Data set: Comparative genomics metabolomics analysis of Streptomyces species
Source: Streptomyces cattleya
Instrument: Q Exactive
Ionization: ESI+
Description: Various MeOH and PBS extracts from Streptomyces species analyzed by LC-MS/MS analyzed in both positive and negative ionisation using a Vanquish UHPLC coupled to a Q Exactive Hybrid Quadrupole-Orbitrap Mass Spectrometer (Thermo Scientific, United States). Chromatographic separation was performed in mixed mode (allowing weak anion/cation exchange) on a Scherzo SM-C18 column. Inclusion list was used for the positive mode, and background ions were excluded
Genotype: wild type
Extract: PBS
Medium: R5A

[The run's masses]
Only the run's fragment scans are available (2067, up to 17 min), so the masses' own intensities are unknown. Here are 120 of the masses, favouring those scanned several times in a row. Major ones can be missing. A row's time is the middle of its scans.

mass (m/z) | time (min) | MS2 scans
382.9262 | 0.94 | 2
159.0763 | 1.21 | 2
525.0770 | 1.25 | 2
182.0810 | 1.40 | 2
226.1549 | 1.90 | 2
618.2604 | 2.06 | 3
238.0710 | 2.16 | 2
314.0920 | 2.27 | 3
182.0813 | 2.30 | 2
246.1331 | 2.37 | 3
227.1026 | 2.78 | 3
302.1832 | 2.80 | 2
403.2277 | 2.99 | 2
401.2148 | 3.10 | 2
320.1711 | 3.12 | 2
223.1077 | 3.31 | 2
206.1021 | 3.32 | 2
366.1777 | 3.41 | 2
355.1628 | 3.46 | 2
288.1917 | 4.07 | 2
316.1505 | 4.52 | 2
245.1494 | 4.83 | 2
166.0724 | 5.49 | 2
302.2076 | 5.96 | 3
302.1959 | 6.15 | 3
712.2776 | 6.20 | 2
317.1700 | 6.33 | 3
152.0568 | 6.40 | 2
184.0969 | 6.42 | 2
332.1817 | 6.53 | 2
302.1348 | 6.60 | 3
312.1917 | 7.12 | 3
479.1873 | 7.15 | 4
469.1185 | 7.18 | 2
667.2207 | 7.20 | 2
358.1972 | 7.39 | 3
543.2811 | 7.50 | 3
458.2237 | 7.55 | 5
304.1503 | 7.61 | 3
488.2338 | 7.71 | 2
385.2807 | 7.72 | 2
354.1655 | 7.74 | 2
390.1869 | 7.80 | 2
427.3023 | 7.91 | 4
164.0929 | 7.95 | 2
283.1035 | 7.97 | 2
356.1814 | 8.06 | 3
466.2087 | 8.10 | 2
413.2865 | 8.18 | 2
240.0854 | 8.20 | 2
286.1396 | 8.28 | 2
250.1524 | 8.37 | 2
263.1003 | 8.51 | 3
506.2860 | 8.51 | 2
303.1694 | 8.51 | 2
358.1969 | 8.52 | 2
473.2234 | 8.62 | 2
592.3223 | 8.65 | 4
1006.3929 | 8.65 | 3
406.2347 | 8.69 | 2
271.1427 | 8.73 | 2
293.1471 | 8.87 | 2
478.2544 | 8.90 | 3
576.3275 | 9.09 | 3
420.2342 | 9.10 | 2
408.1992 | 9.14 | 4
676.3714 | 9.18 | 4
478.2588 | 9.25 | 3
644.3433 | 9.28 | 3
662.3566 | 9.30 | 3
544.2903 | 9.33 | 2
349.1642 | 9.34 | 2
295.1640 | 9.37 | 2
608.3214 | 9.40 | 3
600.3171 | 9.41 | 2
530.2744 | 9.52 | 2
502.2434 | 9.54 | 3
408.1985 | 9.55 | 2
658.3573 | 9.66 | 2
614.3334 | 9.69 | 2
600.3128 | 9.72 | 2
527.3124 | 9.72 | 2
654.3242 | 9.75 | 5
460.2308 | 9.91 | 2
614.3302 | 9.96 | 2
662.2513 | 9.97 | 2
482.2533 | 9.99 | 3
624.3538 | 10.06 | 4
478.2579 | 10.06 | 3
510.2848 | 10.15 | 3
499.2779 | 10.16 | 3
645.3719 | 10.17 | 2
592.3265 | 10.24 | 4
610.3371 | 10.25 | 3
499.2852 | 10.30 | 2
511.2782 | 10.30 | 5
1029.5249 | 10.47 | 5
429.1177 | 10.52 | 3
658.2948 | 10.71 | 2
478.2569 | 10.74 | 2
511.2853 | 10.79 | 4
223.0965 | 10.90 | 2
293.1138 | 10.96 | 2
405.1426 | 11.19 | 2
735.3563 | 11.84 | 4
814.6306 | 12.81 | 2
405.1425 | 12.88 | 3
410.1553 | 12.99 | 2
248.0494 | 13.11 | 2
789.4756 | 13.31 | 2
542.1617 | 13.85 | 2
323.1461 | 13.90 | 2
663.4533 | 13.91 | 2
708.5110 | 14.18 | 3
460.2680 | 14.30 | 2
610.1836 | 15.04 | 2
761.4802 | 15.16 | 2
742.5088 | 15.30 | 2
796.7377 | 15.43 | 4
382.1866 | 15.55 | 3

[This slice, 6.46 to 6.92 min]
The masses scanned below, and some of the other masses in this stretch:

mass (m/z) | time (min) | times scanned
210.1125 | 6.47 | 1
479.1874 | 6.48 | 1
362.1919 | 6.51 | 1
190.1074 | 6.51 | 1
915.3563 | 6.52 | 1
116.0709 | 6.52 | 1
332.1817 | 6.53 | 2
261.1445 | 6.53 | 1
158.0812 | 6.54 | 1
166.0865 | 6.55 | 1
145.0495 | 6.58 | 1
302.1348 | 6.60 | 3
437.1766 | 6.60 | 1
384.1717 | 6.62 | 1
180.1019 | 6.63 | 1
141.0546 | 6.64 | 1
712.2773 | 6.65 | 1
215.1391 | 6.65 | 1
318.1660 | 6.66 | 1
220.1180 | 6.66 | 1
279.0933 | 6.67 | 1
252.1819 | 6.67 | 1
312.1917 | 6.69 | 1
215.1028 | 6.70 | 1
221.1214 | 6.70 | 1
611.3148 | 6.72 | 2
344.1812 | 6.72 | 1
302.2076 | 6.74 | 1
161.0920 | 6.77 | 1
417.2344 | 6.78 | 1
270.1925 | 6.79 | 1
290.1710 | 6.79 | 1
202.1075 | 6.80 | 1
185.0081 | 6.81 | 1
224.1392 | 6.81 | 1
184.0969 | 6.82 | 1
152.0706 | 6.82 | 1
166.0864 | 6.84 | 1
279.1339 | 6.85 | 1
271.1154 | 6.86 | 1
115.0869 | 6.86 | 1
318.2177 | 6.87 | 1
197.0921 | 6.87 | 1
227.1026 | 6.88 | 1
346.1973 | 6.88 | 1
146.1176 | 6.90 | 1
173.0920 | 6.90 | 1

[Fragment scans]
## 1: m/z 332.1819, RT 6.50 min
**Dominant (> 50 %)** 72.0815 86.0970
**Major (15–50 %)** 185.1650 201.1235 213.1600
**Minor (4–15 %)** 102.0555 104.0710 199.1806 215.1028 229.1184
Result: Ion C14H26N3O6+, likely [M+H]+ of C14H25N3O6; structure open.
Assigned peaks:
m/z 229.1184 C10H17N2O4+
m/z 215.1028 C9H15N2O4+
m/z 213.1600 C11H21N2O2+
m/z 201.1235 C9H17N2O3+
m/z 199.1806 C11H23N2O+
m/z 185.1650 C10H21N2O+
m/z 104.0710 C4H10NO2+
m/z 102.0555 C4H8NO2+
m/z 86.0970 C5H12N+
m/z 72.0815 C4H10N+

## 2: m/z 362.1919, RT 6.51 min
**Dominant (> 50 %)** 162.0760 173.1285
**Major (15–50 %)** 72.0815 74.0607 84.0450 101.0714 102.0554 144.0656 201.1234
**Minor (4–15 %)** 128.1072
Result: Ion C15H28N3O7+, likely [M+H]+ of C15H27N3O7; structure open.
Assigned peaks:
m/z 201.1234 C9H17N2O3+
m/z 173.1285 C8H17N2O2+
m/z 162.0760 C6H12NO4+
m/z 144.0656 C6H10NO3+
m/z 128.1072 C7H14NO+
m/z 102.0554 C4H8NO2+
m/z 101.0714 C4H9N2O+
m/z 84.0450 C4H6NO+
m/z 74.0607 C3H8NO+
m/z 72.0815 C4H10N+

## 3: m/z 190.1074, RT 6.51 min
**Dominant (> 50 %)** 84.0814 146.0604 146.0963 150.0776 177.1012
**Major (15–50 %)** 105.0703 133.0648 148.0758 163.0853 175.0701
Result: Ion formula probably C8H16NO4+. A better scan would help confirm this. Some main peaks are unassigned, so the spectrum may be mixed.

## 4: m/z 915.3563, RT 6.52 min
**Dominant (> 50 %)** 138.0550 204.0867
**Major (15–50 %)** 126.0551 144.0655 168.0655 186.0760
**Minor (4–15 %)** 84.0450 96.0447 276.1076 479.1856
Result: Ion formula probably C36H59N4O23+. Class: Organooxygen compounds.
Assigned peaks:
m/z 276.1076 C11H18NO7+
m/z 204.0867 C8H14NO5+
m/z 186.0760 C8H12NO4+
m/z 168.0655 C8H10NO3+
m/z 144.0655 C6H10NO3+
m/z 138.0550 C7H8NO2+
m/z 126.0551 C6H8NO2+
m/z 96.0447 C5H6NO+
m/z 84.0450 C4H6NO+

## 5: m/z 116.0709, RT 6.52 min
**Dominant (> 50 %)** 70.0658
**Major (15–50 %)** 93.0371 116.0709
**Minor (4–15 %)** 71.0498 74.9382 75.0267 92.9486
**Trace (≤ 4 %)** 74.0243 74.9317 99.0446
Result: Ion C5H10NO2+, likely [M+H]+ of C5H9NO2; structure open.
Chance of each structure for C5H9NO2 [M+H]+:
Proline, O=C(O)C1CCCN1 0.39
not listed 0.61
Assigned peaks:
m/z 116.0709 C5H10NO2+ (precursor)
m/z 71.0498 C4H7O+
m/z 70.0658 C4H8N+

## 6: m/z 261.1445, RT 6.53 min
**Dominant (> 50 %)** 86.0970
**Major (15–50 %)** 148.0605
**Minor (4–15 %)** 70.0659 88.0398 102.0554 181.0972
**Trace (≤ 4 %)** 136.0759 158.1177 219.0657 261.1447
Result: [M+H]+ of C11H20N2O5; a weak lead is 2-[[(2S)-2-aminohexanoyl]amino]pentanedioic acid, CCCCC(N)C(=O)NC(CCC(=O)O)C(=O)O or something close to it. Class: Carboxylic acids and derivatives.
Assigned peaks:
m/z 261.1447 C11H21N2O5+ (precursor)
m/z 181.0972 C9H13N2O2+
m/z 148.0605 C5H10NO4+
m/z 102.0554 C4H8NO2+
m/z 88.0398 C3H6NO2+
m/z 86.0970 C5H12N+
m/z 70.0659 C4H8N+

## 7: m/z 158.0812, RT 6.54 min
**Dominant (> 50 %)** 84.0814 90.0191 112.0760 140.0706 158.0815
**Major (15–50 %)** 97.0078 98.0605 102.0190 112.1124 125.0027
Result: Ion C7H12NO3+, likely [M+H]+ of C7H11NO3; structure open. Class: Carboxylic acids and derivatives.
Assigned peaks:
m/z 158.0815 C7H12NO3+ (precursor)
m/z 140.0706 C7H10NO2+
m/z 112.0760 C6H10NO+
m/z 102.0190 C3H4NO3+
m/z 98.0605 C5H8NO+
m/z 90.0191 C2H4NO3+
m/z 84.0814 C5H10N+

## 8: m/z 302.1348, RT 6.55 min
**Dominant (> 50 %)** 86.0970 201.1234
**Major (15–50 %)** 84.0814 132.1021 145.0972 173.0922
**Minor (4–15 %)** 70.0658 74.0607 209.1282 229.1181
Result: Mass differences fit C5H7NO3 to 173.0922. Ranked ion formulas (unconfirmed): C12H20N3O6+ 0.74. If right, neutral C12H19N3O6, [M+H]+. Under C12H20N3O6+: peaks explained: 229.1181 C10H17N2O4+, 209.1282 C11H17N2O2+, 201.1234 C9H17N2O3+, 173.0922 C7H13N2O3+, 145.0972 C6H13N2O2+, 132.1021 C6H14NO2+, 86.0970 C5H12N+, 84.0814 C5H10N+, 74.0607 C3H8NO+, 70.0658 C4H8N+. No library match.

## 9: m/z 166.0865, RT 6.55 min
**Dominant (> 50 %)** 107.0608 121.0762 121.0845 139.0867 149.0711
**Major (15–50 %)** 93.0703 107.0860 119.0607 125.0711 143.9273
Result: Ion C9H12NO2+, likely [M+H]+ of C9H11NO2; structure open. Some main peaks are unassigned, so the spectrum may be mixed.

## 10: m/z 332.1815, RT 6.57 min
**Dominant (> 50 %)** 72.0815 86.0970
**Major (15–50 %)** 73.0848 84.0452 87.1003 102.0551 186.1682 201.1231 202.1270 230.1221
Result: Ion C14H26N3O6+, likely [M+H]+ of C14H25N3O6; structure open.
Assigned peaks:
m/z 201.1231 C9H17N2O3+
m/z 102.0551 C4H8NO2+
m/z 86.0970 C5H12N+
m/z 84.0452 C4H6NO+
m/z 72.0815 C4H10N+

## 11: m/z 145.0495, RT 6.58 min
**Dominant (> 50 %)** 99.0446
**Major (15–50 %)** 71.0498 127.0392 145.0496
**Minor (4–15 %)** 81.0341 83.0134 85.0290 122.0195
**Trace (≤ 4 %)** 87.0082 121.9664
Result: Ion formula C6H9O4+; adduct and structure open.
Assigned peaks:
m/z 145.0496 C6H9O4+ (precursor)
m/z 127.0392 C6H7O3+
m/z 99.0446 C5H7O2+
m/z 85.0290 C4H5O2+
m/z 83.0134 C4H3O2+
m/z 81.0341 C5H5O+
m/z 71.0498 C4H7O+

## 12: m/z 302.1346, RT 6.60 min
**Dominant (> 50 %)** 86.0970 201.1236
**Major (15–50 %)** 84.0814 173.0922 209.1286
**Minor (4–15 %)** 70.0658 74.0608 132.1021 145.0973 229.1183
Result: Mass differences fit C5H7NO3 to 173.0922. Ranked ion formulas (unconfirmed): C12H20N3O6+ 0.76. If right, neutral C12H19N3O6, [M+H]+. Under C12H20N3O6+: fragments: 229.1183 C10H17N2O4+, 209.1286 C11H17N2O2+, 201.1236 C9H17N2O3+, 173.0922 C7H13N2O3+, 145.0973 C6H13N2O2+, 132.1021 C6H14NO2+, 86.0970 C5H12N+, 84.0814 C5H10N+, 74.0608 C3H8NO+, 70.0658 C4H8N+. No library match.

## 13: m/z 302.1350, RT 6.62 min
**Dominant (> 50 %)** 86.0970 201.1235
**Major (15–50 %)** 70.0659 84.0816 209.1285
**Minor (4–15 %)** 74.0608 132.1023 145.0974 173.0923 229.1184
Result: Mass differences fit C5H7NO3 to 173.0923. Fragments with one fitting formula: 173.0923 C7H13N2O3+, 145.0974 C6H13N2O2+, 132.1023 C6H14NO2+, 86.0970 C5H12N+. Ranked ion formulas (unconfirmed): C12H20N3O6+ 0.35. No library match.

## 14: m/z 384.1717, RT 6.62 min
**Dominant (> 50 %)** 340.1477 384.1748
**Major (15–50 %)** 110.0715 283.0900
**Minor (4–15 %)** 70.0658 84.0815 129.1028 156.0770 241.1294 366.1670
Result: Fragments with one fitting formula: 156.0770 C6H10N3O2+, 129.1028 C6H13N2O+, 110.0715 C5H8N3+, 84.0815 C5H10N+, 70.0658 C4H8N+. No confident formula. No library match.

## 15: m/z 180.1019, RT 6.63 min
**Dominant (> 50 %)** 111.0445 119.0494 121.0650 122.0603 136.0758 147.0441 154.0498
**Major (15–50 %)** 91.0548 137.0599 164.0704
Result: Ion formula C10H14NO2+; adduct and structure open.
Assigned peaks:
m/z 164.0704 C9H10NO2+
m/z 137.0599 C8H9O2+
m/z 136.0758 C8H10NO+
m/z 122.0603 C7H8NO+
m/z 121.0650 C8H9O+
m/z 119.0494 C8H7O+
m/z 111.0445 C6H7O2+
m/z 91.0548 C7H7+

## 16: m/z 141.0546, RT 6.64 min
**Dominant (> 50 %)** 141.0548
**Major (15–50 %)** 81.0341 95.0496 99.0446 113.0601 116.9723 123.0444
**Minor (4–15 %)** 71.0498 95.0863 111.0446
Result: Mass differences fit H2O to 123.0444, C2H2O to 99.0446, CH2O2 to 95.0496, C2H4O2 to 81.0341. Fragments with one fitting formula: 123.0444 C7H7O2+, 113.0601 C6H9O2+, 111.0446 C6H7O2+, 99.0446 C5H7O2+, 95.0496 C6H7O+, 81.0341 C5H5O+, 71.0498 C4H7O+. No confident formula. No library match.

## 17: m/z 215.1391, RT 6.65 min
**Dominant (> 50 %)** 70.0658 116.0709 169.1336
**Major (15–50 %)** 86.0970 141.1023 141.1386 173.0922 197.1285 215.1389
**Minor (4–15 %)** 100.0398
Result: Ion C10H19N2O3+, likely [M+H]+ of C10H18N2O3; structure open. Class: Carboxylic acids and derivatives.
Assigned peaks:
m/z 215.1389 C10H19N2O3+ (precursor)
m/z 197.1285 C10H17N2O2+
m/z 173.0922 C7H13N2O3+
m/z 169.1336 C9H17N2O+
m/z 141.1386 C8H17N2+
m/z 141.1023 C7H13N2O+
m/z 116.0709 C5H10NO2+
m/z 100.0398 C4H6NO2+
m/z 86.0970 C5H12N+
m/z 70.0658 C4H8N+

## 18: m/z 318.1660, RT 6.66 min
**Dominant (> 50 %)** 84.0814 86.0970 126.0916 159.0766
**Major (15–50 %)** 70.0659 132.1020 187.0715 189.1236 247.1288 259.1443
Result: Ion formula C13H24N3O6+; adduct and structure open.
Chance of each structure for C13H23N3O6 [M+H]+:
Asp-Ala-Leu, CC(C)CC(NC(=O)C(C)NC(=O)C(N)CC(=O)O)C(=O)O 0.14
Gly-Glu-Leu, CC(C)CC(NC(=O)C(CCC(=O)O)NC(=O)CN)C(=O)O 0.12
Asp-Ala-Ile, CCC(C)C(NC(=O)C(C)NC(=O)C(N)CC(=O)O)C(=O)O 0.09
Ala-Asp-Leu, CC(C)CC(NC(=O)C(CC(=O)O)NC(=O)C(C)N)C(=O)O 0.07
Ala-Asp-Ile, CCC(C)C(NC(=O)C(CC(=O)O)NC(=O)C(C)N)C(=O)O 0.05
not listed 0.53
Assigned peaks:
m/z 247.1288 C10H19N2O5+
m/z 189.1236 C8H17N2O3+
m/z 187.0715 C7H11N2O4+
m/z 159.0766 C6H11N2O3+
m/z 132.1020 C6H14NO2+
m/z 126.0916 C7H12NO+
m/z 86.0970 C5H12N+
m/z 84.0814 C5H10N+
m/z 70.0659 C4H8N+

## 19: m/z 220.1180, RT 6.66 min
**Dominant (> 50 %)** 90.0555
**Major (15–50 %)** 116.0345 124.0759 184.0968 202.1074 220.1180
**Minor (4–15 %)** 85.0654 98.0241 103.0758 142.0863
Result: C9H17NO5, seen as [M+H]+. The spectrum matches pantothenic acid, CC(C)(CO)C(O)C(=O)NCCC(=O)O (MSI level 2). Belongs to Organic oxygen compounds > Organooxygen compounds.
Assigned peaks:
m/z 220.1180 C9H18NO5+ (precursor)
m/z 202.1074 C9H16NO4+
m/z 184.0968 C9H14NO3+
m/z 142.0863 C7H12NO2+
m/z 124.0759 C7H10NO+
m/z 116.0345 C4H6NO3+
m/z 103.0758 C5H11O2+
m/z 98.0241 C4H4NO2+
m/z 90.0555 C3H8NO2+
m/z 85.0654 C5H9O+

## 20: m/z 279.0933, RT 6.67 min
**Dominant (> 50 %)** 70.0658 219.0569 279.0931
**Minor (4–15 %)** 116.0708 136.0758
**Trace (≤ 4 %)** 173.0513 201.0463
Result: Fragments with one fitting formula: 136.0758 C8H10NO+, 70.0658 C4H8N+. No confident formula. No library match.

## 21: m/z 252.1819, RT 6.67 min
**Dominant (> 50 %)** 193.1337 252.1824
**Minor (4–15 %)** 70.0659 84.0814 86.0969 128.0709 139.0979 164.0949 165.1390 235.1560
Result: Ion formula probably C12H22N5O+.
Chance of each structure for C12H21N5O [M+H]+:
Arglecin, CC(C)Cc1ncc(CCCNC(=N)N)[nH]c1=O 0.09
CC(C)C1C(=O)C(CCCNC(=N)N)=NC=C1N 0.09
not listed 0.82
Assigned peaks:
m/z 252.1824 C12H22N5O+ (precursor)
m/z 235.1560 C12H19N4O+
m/z 193.1337 C11H17N2O+
m/z 165.1390 C10H17N2+
m/z 139.0979 C6H11N4+
m/z 86.0969 C5H12N+
m/z 84.0814 C5H10N+
m/z 70.0659 C4H8N+

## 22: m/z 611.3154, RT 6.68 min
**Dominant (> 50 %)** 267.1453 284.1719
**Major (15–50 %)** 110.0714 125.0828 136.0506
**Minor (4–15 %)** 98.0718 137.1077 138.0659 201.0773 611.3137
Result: Fragments with one fitting formula: 138.0659 C6H8N3O+, 137.1077 C8H13N2+, 125.0828 C5H9N4+, 110.0714 C5H8N3+, 98.0718 C4H8N3+. Ranked ion formulas (unconfirmed): C26H43N8O9+ 0.09. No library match.

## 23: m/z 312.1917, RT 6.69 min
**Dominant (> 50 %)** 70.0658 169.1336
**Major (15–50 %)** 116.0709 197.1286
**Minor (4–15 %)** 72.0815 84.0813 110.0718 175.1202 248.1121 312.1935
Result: Ion C15H26N3O4+, likely [M+H]+ of C15H25N3O4; structure open.
Assigned peaks:
m/z 312.1935 C15H26N3O4+ (precursor)
m/z 197.1286 C10H17N2O2+
m/z 169.1336 C9H17N2O+
m/z 116.0709 C5H10NO2+
m/z 110.0718 C5H8N3+
m/z 84.0813 C5H10N+
m/z 72.0815 C4H10N+
m/z 70.0658 C4H8N+

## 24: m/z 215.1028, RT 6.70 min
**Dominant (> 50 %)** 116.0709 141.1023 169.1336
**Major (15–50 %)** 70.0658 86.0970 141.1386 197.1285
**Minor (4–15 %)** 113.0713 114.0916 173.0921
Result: Ion C9H15N2O4+, likely [M+H]+ of C9H14N2O4; structure open. Class: Carboxylic acids and derivatives.
Chance of each structure for C9H14N2O4 [M+H]+:
1-(2-acetamidoacetyl)pyrrolidine-2-carboxylic acid, CC(=O)NCC(=O)N1CCCC1C(=O)O 0.39
not listed 0.61
Assigned peaks:
m/z 173.0921 C7H13N2O3+
m/z 141.1023 C7H13N2O+
m/z 116.0709 C5H10NO2+
m/z 114.0916 C6H12NO+
m/z 113.0713 C5H9N2O+
m/z 86.0970 C5H12N+
m/z 70.0658 C4H8N+

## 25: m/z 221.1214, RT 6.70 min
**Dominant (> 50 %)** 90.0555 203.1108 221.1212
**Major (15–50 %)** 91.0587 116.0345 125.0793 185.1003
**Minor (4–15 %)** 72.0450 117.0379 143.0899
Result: Ion formula C9H18NO5+; adduct and structure open. The selected precursor is its M+1 isotope peak.

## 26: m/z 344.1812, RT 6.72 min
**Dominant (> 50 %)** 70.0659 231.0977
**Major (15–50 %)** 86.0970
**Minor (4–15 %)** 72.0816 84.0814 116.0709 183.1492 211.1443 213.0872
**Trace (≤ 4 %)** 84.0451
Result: Ion C15H26N3O6+, likely [M+H]+ of C15H25N3O6; structure open. Class: Polypeptides.
Chance of each structure for C15H25N3O6 [M+H]+:
Ile-Asp-Pro, CCC(C)C(N)C(=O)NC(CC(=O)O)C(=O)N1CCCC1C(=O)O 0.49
Leu-Asp-Pro, CC(C)CC(N)C(=O)NC(CC(=O)O)C(=O)N1CCCC1C(=O)O 0.11
not listed 0.40
Assigned peaks:
m/z 231.0977 C9H15N2O5+
m/z 213.0872 C9H13N2O4+
m/z 211.1443 C11H19N2O2+
m/z 183.1492 C10H19N2O+
m/z 116.0709 C5H10NO2+
m/z 86.0970 C5H12N+
m/z 84.0814 C5H10N+
m/z 72.0816 C4H10N+
m/z 70.0659 C4H8N+

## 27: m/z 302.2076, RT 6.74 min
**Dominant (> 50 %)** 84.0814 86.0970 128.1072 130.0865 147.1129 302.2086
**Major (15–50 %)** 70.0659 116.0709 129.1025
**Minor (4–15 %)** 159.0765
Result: Ion C14H28N3O4+, likely [M+H]+ of C14H27N3O4; structure open.
Chance of each structure for C14H27N3O4 [M+H]+:
CC(=O)NC(CC(C)C)C(=O)NC(CCCCN)C(=O)O 0.08
CCC(C)C(NC(C)=O)C(=O)NC(CCCCN)C(=O)O (in silico) 0.04
not listed 0.88
Assigned peaks:
m/z 302.2086 C14H28N3O4+ (precursor)
m/z 159.0765 C6H11N2O3+
m/z 147.1129 C6H15N2O2+
m/z 130.0865 C6H12NO2+
m/z 129.1025 C6H13N2O+
m/z 128.1072 C7H14NO+
m/z 116.0709 C5H10NO2+
m/z 86.0970 C5H12N+
m/z 84.0814 C5H10N+
m/z 70.0659 C4H8N+

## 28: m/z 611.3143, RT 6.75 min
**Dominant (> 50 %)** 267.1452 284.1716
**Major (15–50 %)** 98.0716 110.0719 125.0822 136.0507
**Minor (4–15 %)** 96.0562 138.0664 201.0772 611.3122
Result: Fragments with one fitting formula: 138.0664 C6H8N3O+, 125.0822 C5H9N4+, 110.0719 C5H8N3+, 98.0716 C4H8N3+, 96.0562 C4H6N3+. Ranked ion formulas (unconfirmed): C26H43N8O9+ 0.14. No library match.

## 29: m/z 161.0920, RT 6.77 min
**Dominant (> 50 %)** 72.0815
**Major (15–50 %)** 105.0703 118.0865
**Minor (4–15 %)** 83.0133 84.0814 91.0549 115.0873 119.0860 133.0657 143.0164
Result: [M+H]+ of C6H12N2O3; best candidate, uncertain: N-carbamoyl-valine, CC(C)C(NC(N)=O)C(=O)O. Class: Carboxylic acids and derivatives. A better scan would help confirm this.
Chance of each structure for C6H12N2O3 [M+H]+:
N-carbamoyl-valine, CC(C)C(NC(N)=O)C(=O)O 0.56
not listed 0.44
Assigned peaks:
m/z 118.0865 C5H12NO2+
m/z 115.0873 C5H11N2O+
m/z 84.0814 C5H10N+
m/z 83.0133 C4H3O2+
m/z 72.0815 C4H10N+

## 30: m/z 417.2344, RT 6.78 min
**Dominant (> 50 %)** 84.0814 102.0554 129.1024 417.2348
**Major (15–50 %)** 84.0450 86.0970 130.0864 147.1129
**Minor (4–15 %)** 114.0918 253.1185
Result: Ion C18H33N4O7+, likely [M+H]+ of C18H32N4O7; structure open.
Chance of each structure for C18H32N4O7 [M+H]+:
CC(C)CC(NC=O)C(=O)NC(CCC(=O)O)C(=O)NC(CCCCN)C(=O)O (in silico) 0.07
CCC(C)C(NC=O)C(=O)NC(CCC(=O)O)C(=O)NC(CCCCN)C(=O)O (in silico) 0.04
not listed 0.89
Assigned peaks:
m/z 417.2348 C18H33N4O7+ (precursor)
m/z 253.1185 C12H17N2O4+
m/z 147.1129 C6H15N2O2+
m/z 130.0864 C6H12NO2+
m/z 129.1024 C6H13N2O+
m/z 114.0918 C6H12NO+
m/z 102.0554 C4H8NO2+
m/z 86.0970 C5H12N+
m/z 84.0814 C5H10N+
m/z 84.0450 C4H6NO+

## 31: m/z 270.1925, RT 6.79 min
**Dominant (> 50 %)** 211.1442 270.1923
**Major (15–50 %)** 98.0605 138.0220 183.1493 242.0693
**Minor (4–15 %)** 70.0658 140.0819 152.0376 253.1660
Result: Ion C12H24N5O2+, likely [M+H]+ of C12H23N5O2; structure open. Class: Carboxylic acids and derivatives.
Chance of each structure for C12H23N5O2 [M+H]+:
cyclo(L-Leu-Arg), CC(C)CC1NC(=O)C(CCCNC(=N)N)NC1=O 0.38
CCC(C)C1NC(=O)C(CCCNC(=N)N)NC1=O (in silico) 0.05
not listed 0.57
Assigned peaks:
m/z 270.1923 C12H24N5O2+ (precursor)
m/z 253.1660 C12H21N4O2+
m/z 211.1442 C11H19N2O2+
m/z 183.1493 C10H19N2O+
m/z 140.0819 C6H10N3O+
m/z 98.0605 C5H8NO+
m/z 70.0658 C4H8N+

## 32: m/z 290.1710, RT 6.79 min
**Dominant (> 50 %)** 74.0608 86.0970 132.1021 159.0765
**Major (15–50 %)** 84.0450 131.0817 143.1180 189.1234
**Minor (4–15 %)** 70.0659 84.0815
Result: Ion C12H24N3O5+, likely [M+H]+ of C12H23N3O5; structure open. Class: Carboxylic acids and derivatives.
Chance of each structure for C12H23N3O5 [M+H]+:
Thr-Gly-Leu, CC(C)CC(NC(=O)CNC(=O)C(N)C(C)O)C(=O)O 0.29
Thr-Gly-Ile, CCC(C)C(NC(=O)CNC(=O)C(N)C(C)O)C(=O)O 0.13
not listed 0.58
Assigned peaks:
m/z 189.1234 C8H17N2O3+
m/z 159.0765 C6H11N2O3+
m/z 143.1180 C7H15N2O+
m/z 132.1021 C6H14NO2+
m/z 131.0817 C5H11N2O2+
m/z 86.0970 C5H12N+
m/z 84.0815 C5H10N+
m/z 84.0450 C4H6NO+
m/z 74.0608 C3H8NO+
m/z 70.0659 C4H8N+

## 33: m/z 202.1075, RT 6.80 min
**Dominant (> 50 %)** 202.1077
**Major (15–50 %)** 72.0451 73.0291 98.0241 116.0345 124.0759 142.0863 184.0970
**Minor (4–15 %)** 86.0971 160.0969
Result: Level 2: pantothenic acid | C9H17NO5 | [M+H-H2O]+ | CC(C)(CO)C(O)C(=O)NCCC(=O)O. Compound class: Organic oxygen compounds / Organooxygen compounds.
Assigned peaks:
m/z 202.1077 C9H16NO4+ (precursor)
m/z 184.0970 C9H14NO3+
m/z 160.0969 C7H14NO3+
m/z 142.0863 C7H12NO2+
m/z 124.0759 C7H10NO+
m/z 116.0345 C4H6NO3+
m/z 98.0241 C4H4NO2+
m/z 86.0971 C5H12N+
m/z 73.0291 C3H5O2+
m/z 72.0451 C3H6NO+

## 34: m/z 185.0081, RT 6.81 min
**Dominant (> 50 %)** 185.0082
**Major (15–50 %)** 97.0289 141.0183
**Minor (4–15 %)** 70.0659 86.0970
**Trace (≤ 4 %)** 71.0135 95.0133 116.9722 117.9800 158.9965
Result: Mass differences fit CO2 to 141.0183. Fragments with one fitting formula: 97.0289 C5H5O2+, 95.0133 C5H3O2+. No confident formula. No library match.

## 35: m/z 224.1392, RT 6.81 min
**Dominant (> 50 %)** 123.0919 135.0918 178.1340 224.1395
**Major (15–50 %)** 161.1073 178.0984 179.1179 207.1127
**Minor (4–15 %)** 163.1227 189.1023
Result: Ion C11H18N3O2+, likely [M+H]+ of C11H17N3O2; structure open. Class: Carboxylic acids and derivatives.
Assigned peaks:
m/z 224.1395 C11H18N3O2+ (precursor)
m/z 207.1127 C11H15N2O2+
m/z 189.1023 C11H13N2O+
m/z 179.1179 C10H15N2O+
m/z 178.1340 C10H16N3+
m/z 178.0984 C9H12N3O+
m/z 163.1227 C10H15N2+
m/z 161.1073 C10H13N2+
m/z 135.0918 C8H11N2+
m/z 123.0919 C7H11N2+

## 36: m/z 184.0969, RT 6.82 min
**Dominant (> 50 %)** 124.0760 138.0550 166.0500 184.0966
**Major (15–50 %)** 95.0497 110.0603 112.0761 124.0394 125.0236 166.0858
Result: Appears at about the same time as scan 33, and the two masses fit one molecule, C9H17NO5, as [M+H-H2O]+ there and [M+H-2H2O]+ here. So this ion is probably C9H14NO3+.
Assigned peaks:
m/z 184.0966 C9H14NO3+ (precursor)
m/z 166.0858 C9H12NO2+
m/z 138.0550 C7H8NO2+
m/z 125.0236 C6H5O3+
m/z 124.0760 C7H10NO+
m/z 124.0394 C6H6NO2+
m/z 112.0761 C6H10NO+
m/z 110.0603 C6H8NO+
m/z 95.0497 C6H7O+

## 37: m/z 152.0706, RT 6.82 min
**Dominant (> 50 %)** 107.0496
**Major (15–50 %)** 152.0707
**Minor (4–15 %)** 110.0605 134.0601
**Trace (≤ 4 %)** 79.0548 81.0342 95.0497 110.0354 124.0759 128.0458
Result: Ion formula C8H10NO2+; adduct and structure open.
Assigned peaks:
m/z 152.0707 C8H10NO2+ (precursor)
m/z 134.0601 C8H8NO+
m/z 110.0605 C6H8NO+
m/z 107.0496 C7H7O+

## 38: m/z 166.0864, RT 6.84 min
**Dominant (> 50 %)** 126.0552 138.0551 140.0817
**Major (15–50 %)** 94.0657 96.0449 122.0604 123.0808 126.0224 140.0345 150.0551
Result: Ion formula C9H12NO2+; adduct and structure open. Possibly formed in the source.
Assigned peaks:
m/z 150.0551 C8H8NO2+
m/z 138.0551 C7H8NO2+
m/z 126.0552 C6H8NO2+
m/z 123.0808 C8H11O+
m/z 122.0604 C7H8NO+
m/z 96.0449 C5H6NO+
m/z 94.0657 C6H8N+

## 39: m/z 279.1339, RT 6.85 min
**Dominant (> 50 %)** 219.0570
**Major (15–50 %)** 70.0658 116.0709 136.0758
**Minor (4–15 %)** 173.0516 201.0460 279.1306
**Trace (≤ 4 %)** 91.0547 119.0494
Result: Ion formula probably C14H19N2O4+.

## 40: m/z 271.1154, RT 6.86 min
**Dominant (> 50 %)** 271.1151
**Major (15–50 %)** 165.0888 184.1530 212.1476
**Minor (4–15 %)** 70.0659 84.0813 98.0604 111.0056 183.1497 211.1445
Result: Fragments with one fitting formula: 98.0604 C5H8NO+, 84.0813 C5H10N+. No confident formula. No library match.

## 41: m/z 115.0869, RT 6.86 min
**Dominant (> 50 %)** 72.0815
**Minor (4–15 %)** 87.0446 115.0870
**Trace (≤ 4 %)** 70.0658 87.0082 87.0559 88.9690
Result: Ion formula C5H11N2O+; adduct and structure open.
Assigned peaks:
m/z 115.0870 C5H11N2O+ (precursor)
m/z 72.0815 C4H10N+

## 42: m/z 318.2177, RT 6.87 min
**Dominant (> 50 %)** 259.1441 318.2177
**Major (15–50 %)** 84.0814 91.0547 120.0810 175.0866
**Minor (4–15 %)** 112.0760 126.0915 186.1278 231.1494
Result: Mass differences fit C3H9N to 259.1441. Ranked ion formulas (unconfirmed): C18H28N3O2+ 0.57. If right, neutral C18H27N3O2, [M+H]+. Under C18H28N3O2+: assigned ions: 259.1441 C15H19N2O2+, 231.1494 C14H19N2O+, 186.1278 C13H16N+, 175.0866 C10H11N2O+, 126.0915 C7H12NO+, 120.0810 C8H10N+, 112.0760 C6H10NO+, 91.0547 C7H7+, 84.0814 C5H10N+. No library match.

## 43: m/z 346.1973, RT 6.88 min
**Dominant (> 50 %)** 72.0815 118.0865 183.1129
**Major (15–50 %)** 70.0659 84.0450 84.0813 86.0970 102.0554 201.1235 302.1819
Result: [M+H]+ of C15H27N3O6; a weak lead is Glu-Val-Val, CC(C)C(NC(=O)C(NC(=O)C(N)CCC(=O)O)C(C)C)C(=O)O or something close to it. Class: Polypeptides.
Assigned peaks:
m/z 201.1235 C9H17N2O3+
m/z 183.1129 C9H15N2O2+
m/z 118.0865 C5H12NO2+
m/z 102.0554 C4H8NO2+
m/z 86.0970 C5H12N+
m/z 84.0813 C5H10N+
m/z 84.0450 C4H6NO+
m/z 72.0815 C4H10N+
m/z 70.0659 C4H8N+

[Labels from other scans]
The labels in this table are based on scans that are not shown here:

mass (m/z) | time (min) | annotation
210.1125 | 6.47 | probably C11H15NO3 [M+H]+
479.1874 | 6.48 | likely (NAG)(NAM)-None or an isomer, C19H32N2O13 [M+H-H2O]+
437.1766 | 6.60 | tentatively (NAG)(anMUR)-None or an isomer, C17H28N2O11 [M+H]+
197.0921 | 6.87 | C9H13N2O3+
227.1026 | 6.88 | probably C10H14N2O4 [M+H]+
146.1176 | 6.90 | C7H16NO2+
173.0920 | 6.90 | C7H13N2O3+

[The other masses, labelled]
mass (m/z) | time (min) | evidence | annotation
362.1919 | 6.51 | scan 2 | probably C15H27N3O7 [M+H]+
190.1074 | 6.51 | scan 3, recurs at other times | tentatively C8H16NO4+ (the spectrum may be mixed) (perhaps background, or a peak's tail)
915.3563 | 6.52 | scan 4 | tentatively C36H59N4O23+
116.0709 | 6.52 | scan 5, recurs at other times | probably C5H9NO2 [M+H]+ (perhaps background, or a peak's tail)
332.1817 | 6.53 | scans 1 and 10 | probably C14H25N3O6 [M+H]+
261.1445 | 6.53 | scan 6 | tentatively 2-[[(2S)-2-aminohexanoyl]amino]pentanedioic acid or an isomer, C11H20N2O5 [M+H]+
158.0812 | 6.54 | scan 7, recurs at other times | probably C7H11NO3 [M+H]+ (perhaps background, or a peak's tail)
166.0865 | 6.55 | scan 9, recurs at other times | probably C9H11NO2 [M+H]+ (the spectrum may be mixed) (perhaps background, or a peak's tail)
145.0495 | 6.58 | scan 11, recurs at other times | C6H9O4+ (perhaps background, or a peak's tail)
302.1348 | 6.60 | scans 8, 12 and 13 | not assigned
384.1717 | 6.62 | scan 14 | not assigned
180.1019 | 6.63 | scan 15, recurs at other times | C10H14NO2+ (perhaps background, or a peak's tail)
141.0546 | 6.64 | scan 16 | not assigned
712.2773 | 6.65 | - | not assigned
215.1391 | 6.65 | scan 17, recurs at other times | probably C10H18N2O3 [M+H]+ (perhaps background, or a peak's tail)
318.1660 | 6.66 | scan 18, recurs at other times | C13H24N3O6+ (perhaps background, or a peak's tail)
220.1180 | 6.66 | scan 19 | putatively pantothenic acid, C9H17NO5 [M+H]+
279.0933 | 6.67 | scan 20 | not assigned
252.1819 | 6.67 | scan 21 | tentatively C12H22N5O+
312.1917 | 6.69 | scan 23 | probably C15H25N3O4 [M+H]+
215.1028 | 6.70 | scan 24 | probably C9H14N2O4 [M+H]+
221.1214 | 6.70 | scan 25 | perhaps an isotope peak of C9H18NO5+
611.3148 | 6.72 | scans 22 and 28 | not assigned
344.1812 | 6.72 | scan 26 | probably C15H25N3O6 [M+H]+
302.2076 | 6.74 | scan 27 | probably C14H27N3O4 [M+H]+
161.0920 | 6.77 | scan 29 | tentatively N-carbamoyl-valine, C6H12N2O3 [M+H]+
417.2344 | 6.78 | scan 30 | probably C18H32N4O7 [M+H]+
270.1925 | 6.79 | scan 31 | probably C12H23N5O2 [M+H]+
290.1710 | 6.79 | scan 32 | probably C12H23N3O5 [M+H]+
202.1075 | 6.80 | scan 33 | putatively pantothenic acid, C9H17NO5 [M+H-H2O]+
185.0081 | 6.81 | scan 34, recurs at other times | not assigned (perhaps background, or a peak's tail)
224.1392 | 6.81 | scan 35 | probably C11H17N3O2 [M+H]+
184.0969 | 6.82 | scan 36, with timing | probably [M+H-2H2O]+ of the molecule that gives 202.1075 (putatively pantothenic acid)
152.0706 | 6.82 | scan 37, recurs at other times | C8H10NO2+ (perhaps background, or a peak's tail)
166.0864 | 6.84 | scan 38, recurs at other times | C9H12NO2+ (perhaps background, or a peak's tail)
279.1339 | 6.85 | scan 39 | tentatively C14H19N2O4+
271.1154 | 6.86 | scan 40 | not assigned
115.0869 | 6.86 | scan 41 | C5H11N2O+
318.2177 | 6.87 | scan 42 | not assigned
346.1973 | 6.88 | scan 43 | tentatively Glu-Val-Val or an isomer, C15H27N3O6 [M+H]+

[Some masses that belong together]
- At 6.80 min, 2 masses probably come from one molecule, putatively pantothenic acid (C9H17NO5): 202.1075 [M+H-H2O]+ and 184.0969 [M+H-2H2O]+.